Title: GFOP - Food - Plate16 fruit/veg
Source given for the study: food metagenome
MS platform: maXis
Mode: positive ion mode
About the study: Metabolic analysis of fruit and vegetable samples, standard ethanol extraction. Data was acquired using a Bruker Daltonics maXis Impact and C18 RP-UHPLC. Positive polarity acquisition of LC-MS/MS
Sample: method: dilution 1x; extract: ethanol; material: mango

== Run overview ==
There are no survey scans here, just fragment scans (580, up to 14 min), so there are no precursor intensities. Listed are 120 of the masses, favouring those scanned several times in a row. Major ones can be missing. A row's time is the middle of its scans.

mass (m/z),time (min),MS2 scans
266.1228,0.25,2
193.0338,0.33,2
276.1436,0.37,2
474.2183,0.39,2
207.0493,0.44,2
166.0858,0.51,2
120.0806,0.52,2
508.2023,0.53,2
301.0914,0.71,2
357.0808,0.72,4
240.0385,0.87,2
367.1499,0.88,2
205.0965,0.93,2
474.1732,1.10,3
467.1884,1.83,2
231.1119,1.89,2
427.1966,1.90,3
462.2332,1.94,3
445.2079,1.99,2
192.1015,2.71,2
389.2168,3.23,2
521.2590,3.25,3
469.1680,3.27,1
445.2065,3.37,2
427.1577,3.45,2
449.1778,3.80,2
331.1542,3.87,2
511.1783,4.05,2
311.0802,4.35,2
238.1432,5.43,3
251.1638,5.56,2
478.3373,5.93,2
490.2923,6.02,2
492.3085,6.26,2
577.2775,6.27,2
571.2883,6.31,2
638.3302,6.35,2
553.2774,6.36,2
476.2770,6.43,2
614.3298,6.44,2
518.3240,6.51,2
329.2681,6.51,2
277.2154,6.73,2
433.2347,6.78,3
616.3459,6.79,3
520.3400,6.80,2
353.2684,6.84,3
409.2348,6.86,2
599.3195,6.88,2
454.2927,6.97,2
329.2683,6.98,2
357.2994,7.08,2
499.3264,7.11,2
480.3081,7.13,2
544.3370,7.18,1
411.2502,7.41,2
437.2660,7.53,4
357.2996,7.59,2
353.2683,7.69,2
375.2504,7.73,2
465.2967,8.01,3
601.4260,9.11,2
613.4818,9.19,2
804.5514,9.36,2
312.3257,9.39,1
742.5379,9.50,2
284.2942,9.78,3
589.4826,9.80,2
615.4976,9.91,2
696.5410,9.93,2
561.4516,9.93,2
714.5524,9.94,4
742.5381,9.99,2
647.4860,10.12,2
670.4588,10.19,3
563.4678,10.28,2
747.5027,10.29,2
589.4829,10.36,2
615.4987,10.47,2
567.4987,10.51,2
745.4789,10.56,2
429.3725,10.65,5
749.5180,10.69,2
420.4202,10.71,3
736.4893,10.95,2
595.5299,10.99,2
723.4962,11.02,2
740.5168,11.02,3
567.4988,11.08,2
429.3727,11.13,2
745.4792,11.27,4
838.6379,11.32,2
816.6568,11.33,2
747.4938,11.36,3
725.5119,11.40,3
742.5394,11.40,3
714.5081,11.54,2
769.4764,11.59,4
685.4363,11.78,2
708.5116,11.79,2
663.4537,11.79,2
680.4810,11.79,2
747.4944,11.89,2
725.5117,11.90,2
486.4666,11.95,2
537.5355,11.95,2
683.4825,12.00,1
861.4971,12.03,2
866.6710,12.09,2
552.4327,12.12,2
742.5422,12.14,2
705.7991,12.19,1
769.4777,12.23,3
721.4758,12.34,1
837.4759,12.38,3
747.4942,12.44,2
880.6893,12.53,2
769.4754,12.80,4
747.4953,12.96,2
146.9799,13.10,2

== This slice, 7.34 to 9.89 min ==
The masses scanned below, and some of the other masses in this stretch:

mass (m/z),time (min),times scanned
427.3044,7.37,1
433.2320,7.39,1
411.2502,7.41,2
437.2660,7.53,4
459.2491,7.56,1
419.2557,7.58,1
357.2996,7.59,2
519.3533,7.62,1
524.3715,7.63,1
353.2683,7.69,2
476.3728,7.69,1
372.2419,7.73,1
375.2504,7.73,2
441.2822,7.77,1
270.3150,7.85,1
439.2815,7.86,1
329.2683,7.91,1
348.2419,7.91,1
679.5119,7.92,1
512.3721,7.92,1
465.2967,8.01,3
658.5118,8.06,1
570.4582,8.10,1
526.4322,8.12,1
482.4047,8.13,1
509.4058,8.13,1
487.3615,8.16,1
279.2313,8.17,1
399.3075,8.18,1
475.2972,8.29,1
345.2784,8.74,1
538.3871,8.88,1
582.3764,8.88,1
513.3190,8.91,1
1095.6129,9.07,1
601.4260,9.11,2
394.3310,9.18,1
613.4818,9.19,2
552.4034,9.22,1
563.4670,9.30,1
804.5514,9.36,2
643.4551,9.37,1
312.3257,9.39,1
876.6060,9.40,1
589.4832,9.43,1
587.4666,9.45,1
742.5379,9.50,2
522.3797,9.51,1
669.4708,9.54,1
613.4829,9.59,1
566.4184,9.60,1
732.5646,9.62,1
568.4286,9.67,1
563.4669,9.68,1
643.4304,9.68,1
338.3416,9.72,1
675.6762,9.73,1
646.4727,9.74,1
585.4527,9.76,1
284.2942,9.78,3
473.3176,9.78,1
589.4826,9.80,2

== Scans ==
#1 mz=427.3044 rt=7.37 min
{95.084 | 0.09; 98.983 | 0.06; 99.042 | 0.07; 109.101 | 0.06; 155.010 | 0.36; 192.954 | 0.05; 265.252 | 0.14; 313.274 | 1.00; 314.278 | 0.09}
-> Mass differences fit C6H10O5 to 265.252. Small ions: 109.101 C8H13+. Formula: undetermined. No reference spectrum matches.

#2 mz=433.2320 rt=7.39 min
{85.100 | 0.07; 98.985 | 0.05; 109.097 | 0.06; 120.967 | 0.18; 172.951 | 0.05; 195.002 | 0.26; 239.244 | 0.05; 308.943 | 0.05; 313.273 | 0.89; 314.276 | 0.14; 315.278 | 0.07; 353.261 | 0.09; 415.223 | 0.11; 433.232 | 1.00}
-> Composition C19H39NaO7P+; not identified further.

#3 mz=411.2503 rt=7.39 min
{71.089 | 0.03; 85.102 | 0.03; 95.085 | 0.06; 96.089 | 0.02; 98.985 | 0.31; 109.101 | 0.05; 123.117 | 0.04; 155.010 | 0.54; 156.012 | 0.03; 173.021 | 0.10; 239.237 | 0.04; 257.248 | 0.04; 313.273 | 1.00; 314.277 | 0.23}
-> Likely the lipid LPA 16:0 (C19H39O7P, [M+H]+). (p = 0.78).
Assigned peaks: 313.273: C19H37O3+ (H3PO4 lost) | 257.248: C16H33O2+ (C3H7O5P lost) | 173.021: C3H10O6P+ | 155.010: C3H8O5P+ | 109.101: C8H13+ | 98.985: H4O4P+ | 95.085: C7H11+

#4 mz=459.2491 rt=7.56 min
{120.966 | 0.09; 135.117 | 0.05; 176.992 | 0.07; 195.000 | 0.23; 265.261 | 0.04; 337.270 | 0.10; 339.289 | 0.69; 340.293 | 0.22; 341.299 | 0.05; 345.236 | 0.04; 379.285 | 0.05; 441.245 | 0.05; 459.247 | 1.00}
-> Composition C21H41NaO7P+; not identified further.

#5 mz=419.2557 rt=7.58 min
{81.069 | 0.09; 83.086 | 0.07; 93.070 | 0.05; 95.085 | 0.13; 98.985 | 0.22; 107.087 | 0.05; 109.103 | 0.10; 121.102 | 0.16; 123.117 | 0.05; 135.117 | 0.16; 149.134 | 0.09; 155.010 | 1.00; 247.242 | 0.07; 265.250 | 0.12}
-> Composition C21H40O6P+; not identified further. (p = 0.95). Class: Glycerophospholipids.
Assigned peaks: 247.242: C18H31+ (C3H9O6P lost) | 155.010: C3H8O5P+ | 135.117: C10H15+ | 123.117: C9H15+ | 98.985: H4O4P+ | 95.085: C7H11+ | 93.070: C7H9+ | 83.086: C6H11+ | 81.069: C6H9+

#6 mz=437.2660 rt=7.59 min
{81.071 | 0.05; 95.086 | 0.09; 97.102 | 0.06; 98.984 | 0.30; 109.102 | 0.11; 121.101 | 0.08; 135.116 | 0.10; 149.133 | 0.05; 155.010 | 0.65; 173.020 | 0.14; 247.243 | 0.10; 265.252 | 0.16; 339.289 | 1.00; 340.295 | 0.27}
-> LPA 18:1, C21H41O7P, [M+H]+ (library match). Class: lysophosphatidic acid.
Assigned peaks: 339.289: C21H39O3+ (H3PO4 lost) | 265.252: C18H33O+ (C3H9O6P lost) | 173.020: C3H10O6P+ | 155.010: C3H8O5P+ | 149.133: C11H17+ | 135.116: C10H15+ | 121.101: C9H13+ | 109.102: C8H13+ | 98.984: H4O4P+ | 97.102: C7H13+ | 95.086: C7H11+ | 81.071: C6H9+

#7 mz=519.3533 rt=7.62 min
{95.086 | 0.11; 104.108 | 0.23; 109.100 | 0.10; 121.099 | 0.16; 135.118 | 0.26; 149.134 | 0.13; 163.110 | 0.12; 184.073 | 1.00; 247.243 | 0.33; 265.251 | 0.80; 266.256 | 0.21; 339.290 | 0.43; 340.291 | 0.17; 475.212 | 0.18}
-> Mass differences fit C6H12O6 to 339.290. Formula: undetermined. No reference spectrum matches.

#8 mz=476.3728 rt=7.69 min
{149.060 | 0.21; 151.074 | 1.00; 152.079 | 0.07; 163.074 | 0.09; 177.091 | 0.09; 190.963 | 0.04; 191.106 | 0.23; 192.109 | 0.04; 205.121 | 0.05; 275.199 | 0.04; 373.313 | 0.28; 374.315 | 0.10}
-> Tentative composition C29H50NO4+. (p = 0.75).
Assigned peaks: 275.199: C18H27O2+ | 205.121: C13H17O2+ | 191.106: C12H15O2+ | 177.091: C11H13O2+ | 163.074: C10H11O2+ | 151.074: C9H11O2+ | 149.060: C9H9O2+

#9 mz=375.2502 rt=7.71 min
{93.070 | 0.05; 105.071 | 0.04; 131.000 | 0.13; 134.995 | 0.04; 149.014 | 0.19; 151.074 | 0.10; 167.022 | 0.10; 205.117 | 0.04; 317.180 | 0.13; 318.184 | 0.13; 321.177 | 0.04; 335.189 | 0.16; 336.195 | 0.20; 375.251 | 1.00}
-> Composition C21H36NaO4+; not identified further. Another ion of the same compound would help confirm this.

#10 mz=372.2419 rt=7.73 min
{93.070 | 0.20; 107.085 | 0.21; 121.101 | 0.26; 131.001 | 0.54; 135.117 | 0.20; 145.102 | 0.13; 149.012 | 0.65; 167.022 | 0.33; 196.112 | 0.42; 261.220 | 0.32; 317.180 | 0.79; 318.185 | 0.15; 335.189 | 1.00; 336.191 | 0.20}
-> Small ions: 145.102 C11H13+, 135.117 C10H15+, 121.101 C9H13+, 107.085 C8H11+, 93.070 C7H9+. Formula: undetermined. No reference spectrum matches.

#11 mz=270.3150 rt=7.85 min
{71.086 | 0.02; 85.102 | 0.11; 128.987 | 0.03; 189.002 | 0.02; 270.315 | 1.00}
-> Composition C18H40N+; not identified further.

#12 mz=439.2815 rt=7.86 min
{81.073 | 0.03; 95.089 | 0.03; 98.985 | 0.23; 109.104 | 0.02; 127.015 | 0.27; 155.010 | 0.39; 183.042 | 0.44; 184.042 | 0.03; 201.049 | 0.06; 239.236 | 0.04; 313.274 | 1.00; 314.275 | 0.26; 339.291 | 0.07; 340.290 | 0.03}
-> Tentatively CCCCCCCCCCCCCCCC(=O)OCC(O)COP(=O)(O)OCC or a related isomer (C21H43O7P, [M+H]+). (p = 0.69). Class: Glycerophospholipids.
Assigned peaks: 339.291: C21H39O3+ | 313.274: C19H37O3+ (C2H7O4P lost) | 183.042: C5H12O5P+ | 155.010: C3H8O5P+ | 127.015: C2H8O4P+

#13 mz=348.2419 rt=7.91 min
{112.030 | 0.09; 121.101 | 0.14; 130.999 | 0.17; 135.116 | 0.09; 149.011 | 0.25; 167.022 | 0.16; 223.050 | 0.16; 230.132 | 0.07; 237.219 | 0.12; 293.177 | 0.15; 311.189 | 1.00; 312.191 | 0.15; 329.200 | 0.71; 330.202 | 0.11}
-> Small ions: 135.116 C10H15+, 121.101 C9H13+. Formula: undetermined. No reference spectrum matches.

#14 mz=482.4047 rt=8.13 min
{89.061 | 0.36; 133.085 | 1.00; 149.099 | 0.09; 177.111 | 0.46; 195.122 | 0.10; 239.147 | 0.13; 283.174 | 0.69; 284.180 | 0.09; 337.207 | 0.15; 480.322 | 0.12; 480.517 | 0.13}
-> Ion C25H56NO7+, likely [M+NH4]+ of C25H52O7; structure open. (p = 0.91). Class: Organooxygen compounds. A better scan would help confirm this.
Assigned peaks: 283.174: C12H27O7+ (C13H29N lost) | 195.122: C8H19O5+
Ranked candidates for C25H52O7 [M+NH4]+: CCCCCCCCCCCCCOCCOCCOCCOCCOCCOCCO: 0.45 | none of these: 0.55

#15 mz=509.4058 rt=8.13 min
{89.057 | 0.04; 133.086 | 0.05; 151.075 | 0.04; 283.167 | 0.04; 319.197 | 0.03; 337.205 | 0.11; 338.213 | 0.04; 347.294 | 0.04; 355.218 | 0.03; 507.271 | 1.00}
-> Tentative composition C27H57O8+. Another ion of the same compound would help confirm this. Some main peaks are unassigned, so the spectrum may be mixed.

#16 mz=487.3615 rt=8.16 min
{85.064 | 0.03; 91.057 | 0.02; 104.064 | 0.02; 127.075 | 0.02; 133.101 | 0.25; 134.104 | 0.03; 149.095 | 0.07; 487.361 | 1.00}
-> Elutes with scan 14, and together they fit one molecule, C25H52O7, as [M+NH4]+ there and [M+Na]+ here. So this ion is probably C25H52NaO7+.
Assigned peaks: 487.361: C25H52NaO7+ (precursor) | 149.095: C10H13O+ | 133.101: C10H13+ | 127.075: C7H11O2+ | 85.064: C5H9O+

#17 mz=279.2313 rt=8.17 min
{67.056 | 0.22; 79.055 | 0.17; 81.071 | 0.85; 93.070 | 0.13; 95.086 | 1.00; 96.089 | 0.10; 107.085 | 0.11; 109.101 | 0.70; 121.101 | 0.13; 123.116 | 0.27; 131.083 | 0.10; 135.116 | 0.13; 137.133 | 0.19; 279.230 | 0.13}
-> Likely the lipid FA 18:3 (C18H30O2, [M+H]+). (p = 0.82).
Assigned peaks: 279.230: C18H31O2+ (precursor) | 137.133: C10H17+ (C8H14O2 lost) | 135.116: C10H15+ (C8H16O2 lost) | 123.116: C9H15+ (C9H16O2 lost) | 121.101: C9H13+ (C9H18O2 lost) | 109.101: C8H13+ (C10H18O2 lost) | 107.085: C8H11+ (C10H20O2 lost) | 95.086: C7H11+ (C11H20O2 lost) | 93.070: C7H9+ (C11H22O2 lost) | 79.055: C6H7+

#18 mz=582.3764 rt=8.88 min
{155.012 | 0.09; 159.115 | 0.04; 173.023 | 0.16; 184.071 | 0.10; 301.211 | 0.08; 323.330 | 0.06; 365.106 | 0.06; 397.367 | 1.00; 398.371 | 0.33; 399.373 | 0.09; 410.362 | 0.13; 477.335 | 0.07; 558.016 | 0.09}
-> A weak lead: LPS 22:0, C28H56NO9P, [M+H]+. (p = 0.67).
Assigned peaks: 477.335: C25H50O6P+ (C3H7NO3 lost) | 410.362: C25H48NO3+ (C3H9O6P lost) | 397.367: C25H49O3+ (C3H8NO6P lost) | 323.330: C22H43O+

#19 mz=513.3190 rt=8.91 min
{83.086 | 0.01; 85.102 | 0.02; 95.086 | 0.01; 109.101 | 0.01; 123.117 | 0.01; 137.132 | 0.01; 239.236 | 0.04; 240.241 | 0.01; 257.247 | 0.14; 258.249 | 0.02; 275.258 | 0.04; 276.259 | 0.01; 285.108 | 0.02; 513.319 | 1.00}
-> Small ions: 137.132 C10H17+, 123.117 C9H15+, 109.101 C8H13+, 95.086 C7H11+. Candidate ion formulas, none certain: C31H45O6+ 0.12. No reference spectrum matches.

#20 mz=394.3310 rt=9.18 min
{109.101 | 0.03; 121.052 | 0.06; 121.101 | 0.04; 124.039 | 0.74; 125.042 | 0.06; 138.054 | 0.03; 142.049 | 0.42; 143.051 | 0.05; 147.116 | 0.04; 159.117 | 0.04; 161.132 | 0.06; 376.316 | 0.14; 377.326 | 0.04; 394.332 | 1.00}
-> Tentative composition C24H44NO3+. (p = 0.53).
Assigned peaks: 394.332: C24H44NO3+ (precursor) | 161.132: C12H17+ | 159.117: C12H15+ | 147.116: C11H15+ | 142.049: C6H8NO3+ | 124.039: C6H6NO2+ | 121.101: C9H13+ | 109.101: C8H13+

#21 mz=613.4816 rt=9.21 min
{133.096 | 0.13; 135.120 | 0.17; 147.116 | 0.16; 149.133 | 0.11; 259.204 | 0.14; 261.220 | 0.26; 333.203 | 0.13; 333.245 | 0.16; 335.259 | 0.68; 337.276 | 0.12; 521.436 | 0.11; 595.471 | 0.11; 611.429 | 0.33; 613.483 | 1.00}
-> Ion C39H65O5+, likely [M+H]+ of C39H64O5; structure open.

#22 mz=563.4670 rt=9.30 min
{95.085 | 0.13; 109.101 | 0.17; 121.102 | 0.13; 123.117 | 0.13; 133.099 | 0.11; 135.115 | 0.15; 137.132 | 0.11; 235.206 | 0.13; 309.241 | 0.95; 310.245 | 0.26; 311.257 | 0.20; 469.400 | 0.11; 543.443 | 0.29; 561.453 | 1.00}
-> Ion C35H63O5+, likely [M+H]+ of C35H62O5; structure open.

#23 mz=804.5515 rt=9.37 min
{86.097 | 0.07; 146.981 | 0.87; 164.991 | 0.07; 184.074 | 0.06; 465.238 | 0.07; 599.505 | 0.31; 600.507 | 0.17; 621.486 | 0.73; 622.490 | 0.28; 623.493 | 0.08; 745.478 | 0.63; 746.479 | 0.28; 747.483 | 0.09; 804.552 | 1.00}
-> A weak lead: PC 36:4, C44H80NO8P, [M+Na]+. (p = 0.60).
Assigned peaks: 804.552: C44H80NNaO8P+ (precursor) | 745.478: C41H71NaO8P+ (C3H9N lost) | 600.507: C33H72NNaO4P+ | 599.505: C39H67O4+ | 146.981: C2H5NaO4P+ | 86.097: C5H12N+

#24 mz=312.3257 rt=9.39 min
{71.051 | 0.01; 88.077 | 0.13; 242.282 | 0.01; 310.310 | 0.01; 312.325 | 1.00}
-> Composition C20H42NO+; not identified further. A better scan would help confirm this. (p = 0.98).
Assigned peaks: 312.325: C20H42NO+ (precursor) | 88.077: C4H10NO+

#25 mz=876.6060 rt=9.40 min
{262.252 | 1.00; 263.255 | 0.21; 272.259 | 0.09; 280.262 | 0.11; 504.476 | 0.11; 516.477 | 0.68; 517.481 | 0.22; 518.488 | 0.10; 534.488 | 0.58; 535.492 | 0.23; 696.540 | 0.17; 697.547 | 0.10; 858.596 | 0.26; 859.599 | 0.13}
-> A weak lead: Hex2Cer 34:2;O3, C46H85NO14, [M+H]+. (p = 0.68).
Assigned peaks: 859.599: C46H85NO13+• | 858.596: C46H84NO13+ (H2O lost) | 697.547: C37H77O11+ (C9H9NO3 lost) | 696.540: C40H74NO8+ (C6H12O6 lost) | 534.488: C34H64NO3+ | 516.477: C34H62NO2+ | 504.476: C33H62NO2+ | 280.262: C18H34NO+ | 272.259: C16H34NO2+ | 262.252: C18H32N+

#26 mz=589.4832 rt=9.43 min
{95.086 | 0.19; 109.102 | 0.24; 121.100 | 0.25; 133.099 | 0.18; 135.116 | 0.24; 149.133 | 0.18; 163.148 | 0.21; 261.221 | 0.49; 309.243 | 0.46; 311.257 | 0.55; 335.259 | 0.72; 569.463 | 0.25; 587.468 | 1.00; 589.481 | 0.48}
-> Composition C37H65O5+; not identified further. (p = 1.00). Class: Glycerolipids.
Assigned peaks: 589.481: C37H65O5+ (precursor) | 335.259: C21H35O3+ | 311.257: C19H35O3+ | 309.243: C19H33O3+ | 261.221: C18H29O+ | 163.148: C12H19+ | 149.133: C11H17+ | 135.116: C10H15+ | 121.100: C9H13+ | 95.086: C7H11+

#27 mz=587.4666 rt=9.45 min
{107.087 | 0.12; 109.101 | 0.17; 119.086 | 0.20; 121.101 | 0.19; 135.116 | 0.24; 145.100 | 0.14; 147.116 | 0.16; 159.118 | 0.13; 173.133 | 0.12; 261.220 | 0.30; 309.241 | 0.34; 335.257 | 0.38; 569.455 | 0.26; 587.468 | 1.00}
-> Tentative composition C37H63O5+.
Assigned peaks: 587.468: C37H63O5+ (precursor) | 569.455: C37H61O4+ (H2O lost) | 335.257: C21H35O3+ | 309.241: C19H33O3+ | 261.220: C18H29O+ | 173.133: C13H17+ | 147.116: C11H15+ | 145.100: C11H13+ | 135.116: C10H15+ | 121.101: C9H13+ | 119.086: C9H11+ | 109.101: C8H13+

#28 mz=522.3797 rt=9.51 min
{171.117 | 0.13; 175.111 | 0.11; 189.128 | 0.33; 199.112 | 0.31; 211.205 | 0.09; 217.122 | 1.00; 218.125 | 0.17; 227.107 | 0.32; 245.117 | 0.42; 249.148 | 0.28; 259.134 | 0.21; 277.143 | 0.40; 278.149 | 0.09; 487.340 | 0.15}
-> Tentative composition C30H52NO6+. (p = 0.70).
Assigned peaks: 487.340: C30H47O5+ (H2O + NH3 lost) | 277.143: C16H21O4+ | 259.134: C19H17N+• | 249.148: C15H21O3+ | 245.117: C15H17O3+ | 227.107: C15H15O2+ | 217.122: C14H17O2+ | 211.205: C14H27O+ | 199.112: C14H15O+ | 189.128: C13H17O+ | 175.111: C12H15O+ | 171.117: C13H15+

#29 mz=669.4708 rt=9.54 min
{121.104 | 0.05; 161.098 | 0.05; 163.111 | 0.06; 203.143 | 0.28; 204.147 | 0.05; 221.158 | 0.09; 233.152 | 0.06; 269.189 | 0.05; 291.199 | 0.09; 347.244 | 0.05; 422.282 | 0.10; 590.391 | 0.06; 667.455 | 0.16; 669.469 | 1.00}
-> Formula: undetermined. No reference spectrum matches.

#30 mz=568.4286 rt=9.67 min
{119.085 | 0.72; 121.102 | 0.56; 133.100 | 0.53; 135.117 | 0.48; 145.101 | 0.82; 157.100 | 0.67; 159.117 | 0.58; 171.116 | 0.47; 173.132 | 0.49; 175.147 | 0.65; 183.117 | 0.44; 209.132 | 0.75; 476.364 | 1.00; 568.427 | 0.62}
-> Small ions: 173.132 C13H17+, 171.116 C13H15+, 159.117 C12H15+, 157.100 C12H13+, 145.101 C11H13+, 135.117 C10H15+, 133.100 C10H13+, 121.102 C9H13+, 119.085 C9H11+. Formula: undetermined. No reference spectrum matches.

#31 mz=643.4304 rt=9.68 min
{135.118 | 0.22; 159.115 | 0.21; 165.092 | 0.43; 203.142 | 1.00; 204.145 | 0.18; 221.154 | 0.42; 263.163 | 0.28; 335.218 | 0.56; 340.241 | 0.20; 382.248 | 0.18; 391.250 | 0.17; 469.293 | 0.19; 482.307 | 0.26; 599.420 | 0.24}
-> Formula: undetermined. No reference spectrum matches.

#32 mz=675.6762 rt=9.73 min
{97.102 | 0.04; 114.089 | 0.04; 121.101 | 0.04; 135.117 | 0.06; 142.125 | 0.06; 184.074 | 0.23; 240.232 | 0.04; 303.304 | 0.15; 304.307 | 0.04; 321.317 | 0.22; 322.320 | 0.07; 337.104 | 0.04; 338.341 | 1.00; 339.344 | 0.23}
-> A weak lead: FA 22:1 amide, C22H43NO, [2M+H]+. Another ion of the same compound would help confirm this. (p = 0.88).
Assigned peaks: 338.341: C22H44NO+ | 303.304: C22H39+ | 135.117: C10H15+

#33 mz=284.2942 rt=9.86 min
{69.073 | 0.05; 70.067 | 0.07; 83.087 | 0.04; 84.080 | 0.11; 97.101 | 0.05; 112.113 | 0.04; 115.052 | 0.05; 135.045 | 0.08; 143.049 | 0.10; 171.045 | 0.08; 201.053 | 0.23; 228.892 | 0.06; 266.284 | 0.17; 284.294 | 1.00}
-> Ion C18H38NO+, likely [M+H]+ of C18H37NO; structure open.

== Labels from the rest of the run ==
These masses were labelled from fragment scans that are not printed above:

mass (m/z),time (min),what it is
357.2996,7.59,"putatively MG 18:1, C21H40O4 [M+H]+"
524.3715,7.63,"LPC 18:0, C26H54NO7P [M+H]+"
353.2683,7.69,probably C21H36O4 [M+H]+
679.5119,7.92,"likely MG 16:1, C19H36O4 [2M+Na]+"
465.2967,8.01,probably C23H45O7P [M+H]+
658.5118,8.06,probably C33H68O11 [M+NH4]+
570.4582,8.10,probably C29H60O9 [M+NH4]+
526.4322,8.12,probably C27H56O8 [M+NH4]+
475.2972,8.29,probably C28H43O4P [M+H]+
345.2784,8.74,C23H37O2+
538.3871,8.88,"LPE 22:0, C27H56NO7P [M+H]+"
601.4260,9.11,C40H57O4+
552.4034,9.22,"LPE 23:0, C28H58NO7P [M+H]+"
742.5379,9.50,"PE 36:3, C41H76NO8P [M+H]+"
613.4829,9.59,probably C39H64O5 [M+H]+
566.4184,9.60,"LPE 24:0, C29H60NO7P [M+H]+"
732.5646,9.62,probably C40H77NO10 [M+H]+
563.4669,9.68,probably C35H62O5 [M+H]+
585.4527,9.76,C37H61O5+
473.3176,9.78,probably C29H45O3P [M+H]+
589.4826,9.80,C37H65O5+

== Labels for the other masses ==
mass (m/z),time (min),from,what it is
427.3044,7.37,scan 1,unknown
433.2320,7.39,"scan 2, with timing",probably [M+Na]+ of the molecule that gives 411.2502 (likely LPA 16:0)
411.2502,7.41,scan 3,"likely LPA 16:0, C19H39O7P [M+H]+"
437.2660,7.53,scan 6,"putatively LPA 18:1, C21H41O7P [M+H]+"
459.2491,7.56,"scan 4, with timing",probably [M+Na]+ of the molecule that gives 437.2660 (putatively LPA 18:1)
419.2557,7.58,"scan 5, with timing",probably [M+H-H2O]+ of the molecule that gives 437.2660 (putatively LPA 18:1)
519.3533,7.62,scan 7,unknown
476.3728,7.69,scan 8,tentatively C29H50NO4+
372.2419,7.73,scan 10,unknown
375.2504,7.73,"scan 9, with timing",probably [M+Na]+ of the molecule that gives 353.2683 (C21H36O4)
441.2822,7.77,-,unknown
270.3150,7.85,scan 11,probably C18H40N+
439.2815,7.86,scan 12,"tentatively CCCCCCCCCCCCCCCC(=O)OCC(O)COP(=O)(O)OCC or an isomer, C21H43O7P [M+H]+"
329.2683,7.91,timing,probably [M+H]+ of the molecule that gives 679.5119 (likely MG 16:1)
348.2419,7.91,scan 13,unknown
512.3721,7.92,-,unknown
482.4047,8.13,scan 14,probably C25H52O7 [M+NH4]+
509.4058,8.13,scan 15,tentatively C27H57O8+ (the spectrum may be mixed)
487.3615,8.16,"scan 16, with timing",probably [M+Na]+ of the molecule that gives 482.4047 (C25H52O7)
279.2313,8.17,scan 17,"likely FA 18:3, C18H30O2 [M+H]+"
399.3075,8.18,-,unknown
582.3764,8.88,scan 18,"tentatively LPS 22:0, C28H56NO9P [M+H]+"
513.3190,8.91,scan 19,unknown
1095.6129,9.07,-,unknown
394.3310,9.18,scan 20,tentatively C24H44NO3+
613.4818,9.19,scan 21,probably C39H64O5 [M+H]+
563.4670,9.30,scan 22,probably C35H62O5 [M+H]+
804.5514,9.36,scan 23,"tentatively PC 36:4, C44H80NO8P [M+Na]+"
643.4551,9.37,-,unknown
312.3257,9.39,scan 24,probably C20H42NO+
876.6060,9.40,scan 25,"tentatively Hex2Cer 34:2;O3, C46H85NO14 [M+H]+"
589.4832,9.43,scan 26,C37H65O5+
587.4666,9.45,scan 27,tentatively C37H63O5+
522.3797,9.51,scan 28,tentatively C30H52NO6+
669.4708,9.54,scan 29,unknown
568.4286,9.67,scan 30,unknown
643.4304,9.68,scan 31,unknown
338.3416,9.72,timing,"probably [M+H]+ of the molecule that gives 675.6762 (tentatively FA 22:1 amide), usually a lab contaminant"
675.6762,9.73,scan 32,"tentatively FA 22:1 amide, C22H43NO [2M+H]+, usually a lab contaminant"
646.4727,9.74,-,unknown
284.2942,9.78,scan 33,probably C18H37NO [M+H]+

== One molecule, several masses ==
- At 7.41 min, 2 masses probably come from one molecule, likely LPA 16:0 (C19H39O7P): 411.2502 [M+H]+ and 433.2320 [M+Na]+.
- At 7.53 min, 3 masses probably come from one molecule, putatively LPA 18:1 (C21H41O7P): 437.2660 [M+H]+, 459.2491 [M+Na]+ and 419.2557 [M+H-H2O]+.
- At 7.69 min, 2 masses probably come from one molecule, C21H36O4: 353.2683 [M+H]+ and 375.2504 [M+Na]+.
- At 7.92 min, 2 masses probably come from one molecule, likely MG 16:1 (C19H36O4): 679.5119 [2M+Na]+ and 329.2683 [M+H]+.
- At 8.13 min, 2 masses probably come from one molecule, C25H52O7: 482.4047 [M+NH4]+ and 487.3615 [M+Na]+.
- At 9.73 min, 2 masses probably come from one molecule, tentatively FA 22:1 amide (C22H43NO), usually a lab contaminant: 675.6762 [2M+H]+ and 338.3416 [M+H]+.